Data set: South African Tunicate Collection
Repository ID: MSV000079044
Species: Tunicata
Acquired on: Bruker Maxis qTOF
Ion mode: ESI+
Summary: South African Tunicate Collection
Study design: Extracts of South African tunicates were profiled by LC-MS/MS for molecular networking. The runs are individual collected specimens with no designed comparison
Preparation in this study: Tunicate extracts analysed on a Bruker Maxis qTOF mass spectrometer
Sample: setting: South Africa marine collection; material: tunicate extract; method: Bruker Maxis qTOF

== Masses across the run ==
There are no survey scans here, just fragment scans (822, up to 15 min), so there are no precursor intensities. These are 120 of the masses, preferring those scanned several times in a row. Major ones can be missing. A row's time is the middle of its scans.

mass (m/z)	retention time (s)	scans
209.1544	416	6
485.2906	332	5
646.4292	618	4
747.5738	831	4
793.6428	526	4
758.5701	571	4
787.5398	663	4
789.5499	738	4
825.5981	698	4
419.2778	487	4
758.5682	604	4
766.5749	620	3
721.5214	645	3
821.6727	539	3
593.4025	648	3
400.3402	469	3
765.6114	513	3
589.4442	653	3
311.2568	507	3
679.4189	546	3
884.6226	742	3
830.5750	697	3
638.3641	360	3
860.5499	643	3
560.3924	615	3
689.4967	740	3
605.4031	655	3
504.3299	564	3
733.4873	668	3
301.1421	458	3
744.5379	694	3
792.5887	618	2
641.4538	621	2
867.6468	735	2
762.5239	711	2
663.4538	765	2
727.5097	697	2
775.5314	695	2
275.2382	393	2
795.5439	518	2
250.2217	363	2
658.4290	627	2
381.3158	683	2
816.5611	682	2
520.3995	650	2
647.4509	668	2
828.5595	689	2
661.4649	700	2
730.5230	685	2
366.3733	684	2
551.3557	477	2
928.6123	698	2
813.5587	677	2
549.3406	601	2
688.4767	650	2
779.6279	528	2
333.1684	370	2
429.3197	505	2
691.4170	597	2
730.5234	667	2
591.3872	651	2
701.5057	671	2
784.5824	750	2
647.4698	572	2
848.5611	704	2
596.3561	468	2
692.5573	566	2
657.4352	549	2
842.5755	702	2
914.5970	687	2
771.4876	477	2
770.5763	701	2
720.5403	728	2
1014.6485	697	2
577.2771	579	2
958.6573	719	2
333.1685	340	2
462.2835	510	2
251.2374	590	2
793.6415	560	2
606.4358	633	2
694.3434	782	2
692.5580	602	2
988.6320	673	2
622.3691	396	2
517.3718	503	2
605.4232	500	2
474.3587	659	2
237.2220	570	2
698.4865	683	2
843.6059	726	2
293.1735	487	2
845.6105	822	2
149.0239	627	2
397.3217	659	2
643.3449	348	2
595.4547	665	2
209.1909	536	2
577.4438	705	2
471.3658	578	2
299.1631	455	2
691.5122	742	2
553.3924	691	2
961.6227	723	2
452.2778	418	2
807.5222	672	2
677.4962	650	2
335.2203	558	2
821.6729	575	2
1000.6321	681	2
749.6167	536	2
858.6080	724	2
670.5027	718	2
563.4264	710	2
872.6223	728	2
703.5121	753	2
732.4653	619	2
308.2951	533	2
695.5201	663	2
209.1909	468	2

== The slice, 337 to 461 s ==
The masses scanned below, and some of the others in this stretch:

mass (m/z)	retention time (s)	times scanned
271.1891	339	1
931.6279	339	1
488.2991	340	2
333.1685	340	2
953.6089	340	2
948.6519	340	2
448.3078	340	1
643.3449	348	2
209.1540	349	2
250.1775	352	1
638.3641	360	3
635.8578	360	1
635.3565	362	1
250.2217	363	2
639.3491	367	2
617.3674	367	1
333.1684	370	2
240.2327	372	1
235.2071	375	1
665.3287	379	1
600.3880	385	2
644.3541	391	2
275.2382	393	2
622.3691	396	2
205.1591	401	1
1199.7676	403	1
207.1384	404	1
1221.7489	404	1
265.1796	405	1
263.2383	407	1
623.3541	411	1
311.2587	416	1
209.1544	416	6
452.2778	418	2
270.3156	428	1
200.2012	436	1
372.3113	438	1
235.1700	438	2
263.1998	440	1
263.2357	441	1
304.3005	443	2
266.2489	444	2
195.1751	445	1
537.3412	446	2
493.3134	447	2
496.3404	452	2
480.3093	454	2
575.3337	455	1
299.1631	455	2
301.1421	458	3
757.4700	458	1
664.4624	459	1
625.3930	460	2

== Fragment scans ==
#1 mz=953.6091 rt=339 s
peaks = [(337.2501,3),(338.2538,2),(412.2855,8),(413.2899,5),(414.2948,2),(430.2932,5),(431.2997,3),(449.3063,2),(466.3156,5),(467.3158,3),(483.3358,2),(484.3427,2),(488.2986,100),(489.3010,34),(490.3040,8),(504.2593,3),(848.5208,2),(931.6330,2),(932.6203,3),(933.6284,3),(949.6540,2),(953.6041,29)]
The ion is C52H86N2NaO12+. Likely class: Steroids and steroid derivatives.

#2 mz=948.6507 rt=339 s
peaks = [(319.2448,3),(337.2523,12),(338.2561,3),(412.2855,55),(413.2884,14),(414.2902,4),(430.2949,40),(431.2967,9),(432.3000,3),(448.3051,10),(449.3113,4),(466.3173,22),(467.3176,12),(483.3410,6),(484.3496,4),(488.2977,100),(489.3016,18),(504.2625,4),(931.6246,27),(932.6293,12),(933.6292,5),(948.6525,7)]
Losses from the precursor: NH3 to 931.6246. Tentatively glycocholic acid, CC(CCC(=O)NCC(=O)O)C1CCC2C3C(O)CC4CC(O)CCC4(C)C3CC(O)C12C or a related isomer (C26H43NO6, [2M+NH4]+). Likely class: Steroids and steroid derivatives. Another ion of the same compound would help confirm this.

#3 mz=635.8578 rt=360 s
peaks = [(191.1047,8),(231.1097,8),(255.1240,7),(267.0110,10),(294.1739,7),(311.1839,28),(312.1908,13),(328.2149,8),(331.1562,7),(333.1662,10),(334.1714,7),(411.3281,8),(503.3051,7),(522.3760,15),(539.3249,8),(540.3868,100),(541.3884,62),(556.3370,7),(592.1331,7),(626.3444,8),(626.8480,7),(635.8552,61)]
No formula scored well. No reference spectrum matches.

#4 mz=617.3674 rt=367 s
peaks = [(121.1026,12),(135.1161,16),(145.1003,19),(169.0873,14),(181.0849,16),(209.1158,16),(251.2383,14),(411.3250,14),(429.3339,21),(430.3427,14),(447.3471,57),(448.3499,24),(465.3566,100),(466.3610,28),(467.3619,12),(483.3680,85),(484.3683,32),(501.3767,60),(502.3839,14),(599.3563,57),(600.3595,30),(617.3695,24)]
Losses from the precursor: H2O to 599.3563. Fragments with one fitting formula: 121.1026 C9H13+. Tentative formulas, best first: C33H54NaO9+, score 0.39. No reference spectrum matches.

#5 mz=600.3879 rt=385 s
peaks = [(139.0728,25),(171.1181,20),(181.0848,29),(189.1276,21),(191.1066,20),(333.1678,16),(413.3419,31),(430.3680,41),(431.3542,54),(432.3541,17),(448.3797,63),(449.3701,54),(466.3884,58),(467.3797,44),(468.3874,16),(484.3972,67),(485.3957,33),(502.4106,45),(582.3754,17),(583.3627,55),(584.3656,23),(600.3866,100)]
Losses from the precursor: NH3 to 583.3627, H2O to 582.3754, H3PO4 to 502.4106. Fragments with one fitting formula: 171.1181 C13H15+. No formula scored well. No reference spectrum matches.

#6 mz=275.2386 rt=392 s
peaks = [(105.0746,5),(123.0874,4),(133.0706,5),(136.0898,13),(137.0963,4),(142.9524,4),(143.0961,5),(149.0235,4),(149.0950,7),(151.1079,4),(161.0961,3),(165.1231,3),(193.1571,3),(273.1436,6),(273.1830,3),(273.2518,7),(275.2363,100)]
Tentative composition C19H31O+. A better scan would help confirm this.

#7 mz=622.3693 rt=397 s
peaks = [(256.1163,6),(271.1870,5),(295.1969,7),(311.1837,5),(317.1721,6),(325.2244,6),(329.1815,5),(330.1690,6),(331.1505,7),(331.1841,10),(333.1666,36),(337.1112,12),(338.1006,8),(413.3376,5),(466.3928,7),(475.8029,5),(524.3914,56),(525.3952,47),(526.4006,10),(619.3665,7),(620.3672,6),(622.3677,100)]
Losses from the precursor: H3PO4 to 524.3914. No formula scored well. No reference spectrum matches.

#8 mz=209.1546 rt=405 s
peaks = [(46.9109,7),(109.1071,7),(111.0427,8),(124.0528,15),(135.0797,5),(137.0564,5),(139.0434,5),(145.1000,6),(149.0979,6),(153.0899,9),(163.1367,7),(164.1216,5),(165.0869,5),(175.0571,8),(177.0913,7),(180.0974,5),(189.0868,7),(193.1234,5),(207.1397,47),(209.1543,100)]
The ion is C13H21O2+. A better scan would help confirm this.

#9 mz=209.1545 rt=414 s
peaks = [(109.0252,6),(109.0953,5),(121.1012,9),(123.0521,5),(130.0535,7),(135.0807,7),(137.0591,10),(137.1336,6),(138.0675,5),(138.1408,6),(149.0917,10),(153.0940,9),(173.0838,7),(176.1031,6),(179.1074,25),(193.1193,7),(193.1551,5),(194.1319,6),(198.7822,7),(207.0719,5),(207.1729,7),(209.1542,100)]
Tentative composition C13H21O2+.

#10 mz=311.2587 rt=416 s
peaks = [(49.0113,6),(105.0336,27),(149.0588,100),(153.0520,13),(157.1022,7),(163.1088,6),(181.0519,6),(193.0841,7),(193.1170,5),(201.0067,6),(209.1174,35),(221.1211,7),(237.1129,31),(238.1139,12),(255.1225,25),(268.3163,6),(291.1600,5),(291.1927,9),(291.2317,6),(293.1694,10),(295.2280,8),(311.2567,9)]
Tentative composition C19H35O3+. May be an in-source fragment.

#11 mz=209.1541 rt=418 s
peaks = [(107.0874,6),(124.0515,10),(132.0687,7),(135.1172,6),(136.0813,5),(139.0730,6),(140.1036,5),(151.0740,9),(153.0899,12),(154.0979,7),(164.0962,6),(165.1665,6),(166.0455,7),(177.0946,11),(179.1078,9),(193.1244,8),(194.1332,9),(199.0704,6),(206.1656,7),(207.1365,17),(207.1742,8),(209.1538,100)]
Tentative composition C13H21O2+. A better scan would help confirm this.

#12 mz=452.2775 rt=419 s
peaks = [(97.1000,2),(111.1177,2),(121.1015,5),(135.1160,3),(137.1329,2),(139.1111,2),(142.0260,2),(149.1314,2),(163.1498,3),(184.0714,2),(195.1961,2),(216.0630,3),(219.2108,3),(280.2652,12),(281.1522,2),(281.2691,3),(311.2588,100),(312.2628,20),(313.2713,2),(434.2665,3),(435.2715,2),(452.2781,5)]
lysophosphatidylethanolamine; LPE 16:1; C21H42NO7P; [M+H]+. The chain is known only by its carbons and double bonds.

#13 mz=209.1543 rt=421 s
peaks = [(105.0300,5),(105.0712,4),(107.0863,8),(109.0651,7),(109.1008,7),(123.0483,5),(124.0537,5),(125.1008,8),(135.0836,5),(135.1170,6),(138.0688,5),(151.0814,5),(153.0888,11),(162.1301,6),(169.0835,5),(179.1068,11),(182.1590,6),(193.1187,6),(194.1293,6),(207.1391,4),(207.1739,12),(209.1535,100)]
Tentative composition C13H21O2+.

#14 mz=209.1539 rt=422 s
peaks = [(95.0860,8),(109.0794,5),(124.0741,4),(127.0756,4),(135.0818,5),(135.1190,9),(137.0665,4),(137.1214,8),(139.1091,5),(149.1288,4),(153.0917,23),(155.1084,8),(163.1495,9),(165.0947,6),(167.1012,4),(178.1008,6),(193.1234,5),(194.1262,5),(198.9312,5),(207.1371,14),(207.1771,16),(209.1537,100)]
Losses from the precursor: CH2O2 to 163.1495, C4H8 to 153.0917. Likely formula C13H20O2 ([M+H]+, ion C13H21O2+).

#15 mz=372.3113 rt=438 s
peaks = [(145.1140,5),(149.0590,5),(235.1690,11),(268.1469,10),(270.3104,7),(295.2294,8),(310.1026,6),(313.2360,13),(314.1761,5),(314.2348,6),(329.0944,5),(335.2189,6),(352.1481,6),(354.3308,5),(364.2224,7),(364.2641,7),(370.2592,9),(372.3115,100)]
Tentative composition C21H42NO4+.

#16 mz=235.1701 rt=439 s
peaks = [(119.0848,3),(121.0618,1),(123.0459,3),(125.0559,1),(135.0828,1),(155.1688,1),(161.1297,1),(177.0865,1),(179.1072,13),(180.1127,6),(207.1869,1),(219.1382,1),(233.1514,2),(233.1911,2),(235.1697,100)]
Losses from the precursor: C4H8 to 179.1072. Likely formula C15H22O2 ([M+H]+, ion C15H23O2+). A better scan would help confirm this.

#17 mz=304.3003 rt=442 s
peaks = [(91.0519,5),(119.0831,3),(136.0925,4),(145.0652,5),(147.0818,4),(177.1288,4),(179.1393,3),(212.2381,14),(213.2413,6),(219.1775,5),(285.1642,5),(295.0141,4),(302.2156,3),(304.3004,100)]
The ion is C21H38N+.

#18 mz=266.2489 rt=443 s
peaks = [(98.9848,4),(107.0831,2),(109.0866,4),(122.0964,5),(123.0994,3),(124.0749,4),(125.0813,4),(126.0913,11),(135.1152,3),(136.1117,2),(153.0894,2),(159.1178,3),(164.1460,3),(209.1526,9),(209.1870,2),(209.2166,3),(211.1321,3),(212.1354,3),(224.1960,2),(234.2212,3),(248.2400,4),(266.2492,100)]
Losses from the precursor: H2O to 248.2400. Tentative composition C17H32NO+.

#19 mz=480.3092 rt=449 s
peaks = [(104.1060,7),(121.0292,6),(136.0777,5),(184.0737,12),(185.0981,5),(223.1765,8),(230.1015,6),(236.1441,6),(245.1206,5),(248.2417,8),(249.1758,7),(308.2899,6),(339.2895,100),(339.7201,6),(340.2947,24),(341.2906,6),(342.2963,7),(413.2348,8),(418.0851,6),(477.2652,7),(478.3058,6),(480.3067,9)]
The ion is C23H47NO7P+. Likely class: Glycerophospholipids.

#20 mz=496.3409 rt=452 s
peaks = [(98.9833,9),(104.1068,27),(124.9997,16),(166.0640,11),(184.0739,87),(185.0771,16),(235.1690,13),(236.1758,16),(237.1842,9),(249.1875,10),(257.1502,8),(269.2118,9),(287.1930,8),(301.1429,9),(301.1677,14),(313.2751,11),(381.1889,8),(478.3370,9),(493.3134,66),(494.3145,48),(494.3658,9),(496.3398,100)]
lysophosphatidylcholine; LPC 16:0; C24H50NO7P; [M+H]+.

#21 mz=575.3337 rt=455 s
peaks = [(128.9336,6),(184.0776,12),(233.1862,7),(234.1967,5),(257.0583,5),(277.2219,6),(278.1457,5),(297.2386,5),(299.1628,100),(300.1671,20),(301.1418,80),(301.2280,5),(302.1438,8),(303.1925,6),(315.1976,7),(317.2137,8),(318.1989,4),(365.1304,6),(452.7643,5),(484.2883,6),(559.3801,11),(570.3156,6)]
Tentative composition C34H48NaO6+.

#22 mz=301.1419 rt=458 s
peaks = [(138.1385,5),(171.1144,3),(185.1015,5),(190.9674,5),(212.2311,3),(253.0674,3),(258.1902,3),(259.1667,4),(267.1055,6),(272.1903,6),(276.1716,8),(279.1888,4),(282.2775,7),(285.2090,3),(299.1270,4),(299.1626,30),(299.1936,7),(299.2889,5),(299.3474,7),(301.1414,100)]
Tentative composition C16H22NaO4+. A better scan would help confirm this.

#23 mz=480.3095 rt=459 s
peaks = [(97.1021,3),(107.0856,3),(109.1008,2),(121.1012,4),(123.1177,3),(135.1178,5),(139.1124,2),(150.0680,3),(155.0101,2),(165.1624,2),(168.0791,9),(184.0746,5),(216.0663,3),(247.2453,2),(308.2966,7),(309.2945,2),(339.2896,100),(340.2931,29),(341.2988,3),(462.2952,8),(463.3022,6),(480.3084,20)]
The ion is C23H47NO7P+. Likely class: Glycerophospholipids.

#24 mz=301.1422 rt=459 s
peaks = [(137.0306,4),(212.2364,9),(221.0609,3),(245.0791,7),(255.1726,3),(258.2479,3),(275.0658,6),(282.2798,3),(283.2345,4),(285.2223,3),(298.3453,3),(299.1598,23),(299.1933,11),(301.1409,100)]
Losses from the precursor: C4H8 to 245.0791. Tentative composition C16H22NaO4+. A better scan would help confirm this.

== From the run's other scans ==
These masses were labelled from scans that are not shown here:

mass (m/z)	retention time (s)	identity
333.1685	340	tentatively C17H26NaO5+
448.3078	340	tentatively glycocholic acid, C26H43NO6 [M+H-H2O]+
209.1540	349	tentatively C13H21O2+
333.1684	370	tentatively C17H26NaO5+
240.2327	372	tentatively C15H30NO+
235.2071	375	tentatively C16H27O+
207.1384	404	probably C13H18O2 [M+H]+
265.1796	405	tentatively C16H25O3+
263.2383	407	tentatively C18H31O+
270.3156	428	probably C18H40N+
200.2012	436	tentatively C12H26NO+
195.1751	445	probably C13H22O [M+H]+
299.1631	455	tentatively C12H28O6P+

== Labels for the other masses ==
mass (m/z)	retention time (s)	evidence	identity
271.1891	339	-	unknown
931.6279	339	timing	probably [2M+H]+ of the molecule that gives 448.3078 (tentatively glycocholic acid)
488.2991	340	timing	probably [M+Na]+ of the molecule that gives 448.3078 (tentatively glycocholic acid)
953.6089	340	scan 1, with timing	probably [2M+Na]+ of the molecule that gives 448.3078 (tentatively glycocholic acid)
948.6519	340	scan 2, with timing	probably [2M+NH4]+ of the molecule that gives 448.3078 (tentatively glycocholic acid)
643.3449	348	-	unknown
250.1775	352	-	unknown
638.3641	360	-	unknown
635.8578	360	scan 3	unknown
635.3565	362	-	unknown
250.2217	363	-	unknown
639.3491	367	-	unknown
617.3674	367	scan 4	unknown
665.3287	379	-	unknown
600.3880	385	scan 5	unknown
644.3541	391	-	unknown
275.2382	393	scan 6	tentatively C19H31O+
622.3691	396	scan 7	unknown
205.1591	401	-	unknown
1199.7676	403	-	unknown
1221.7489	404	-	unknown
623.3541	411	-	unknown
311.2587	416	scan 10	tentatively C19H35O3+
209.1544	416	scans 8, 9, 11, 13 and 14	probably C13H20O2 [M+H]+
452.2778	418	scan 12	LPE 16:1, C21H42NO7P [M+H]+
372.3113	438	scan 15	tentatively C21H42NO4+
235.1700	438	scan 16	probably C15H22O2 [M+H]+
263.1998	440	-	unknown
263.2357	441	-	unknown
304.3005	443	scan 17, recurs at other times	probably C21H38N+ (perhaps background, or a peak's tail)
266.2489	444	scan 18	tentatively C17H32NO+
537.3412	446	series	likely a PEG-type polymer or detergent, one of a series 44.026 Da apart in neutral mass
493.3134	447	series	likely a PEG-type polymer or detergent, one of a series 44.026 Da apart in neutral mass
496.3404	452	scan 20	LPC 16:0, C24H50NO7P [M+H]+
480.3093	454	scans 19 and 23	C23H47NO7P+
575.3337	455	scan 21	tentatively C34H48NaO6+
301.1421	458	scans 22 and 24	tentatively C16H22NaO4+
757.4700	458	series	likely a PEG-type polymer or detergent, one of a series 44.026 Da apart in neutral mass
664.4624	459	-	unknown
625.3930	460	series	likely a PEG-type polymer or detergent, one of a series 44.026 Da apart in neutral mass

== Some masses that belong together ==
- At 340 s, 5 masses probably come from one molecule, tentatively glycocholic acid (C26H43NO6): 448.3078 [M+H-H2O]+, 488.2991 [M+Na]+, 931.6279 [2M+H]+, 953.6089 [2M+Na]+ and 948.6519 [2M+NH4]+.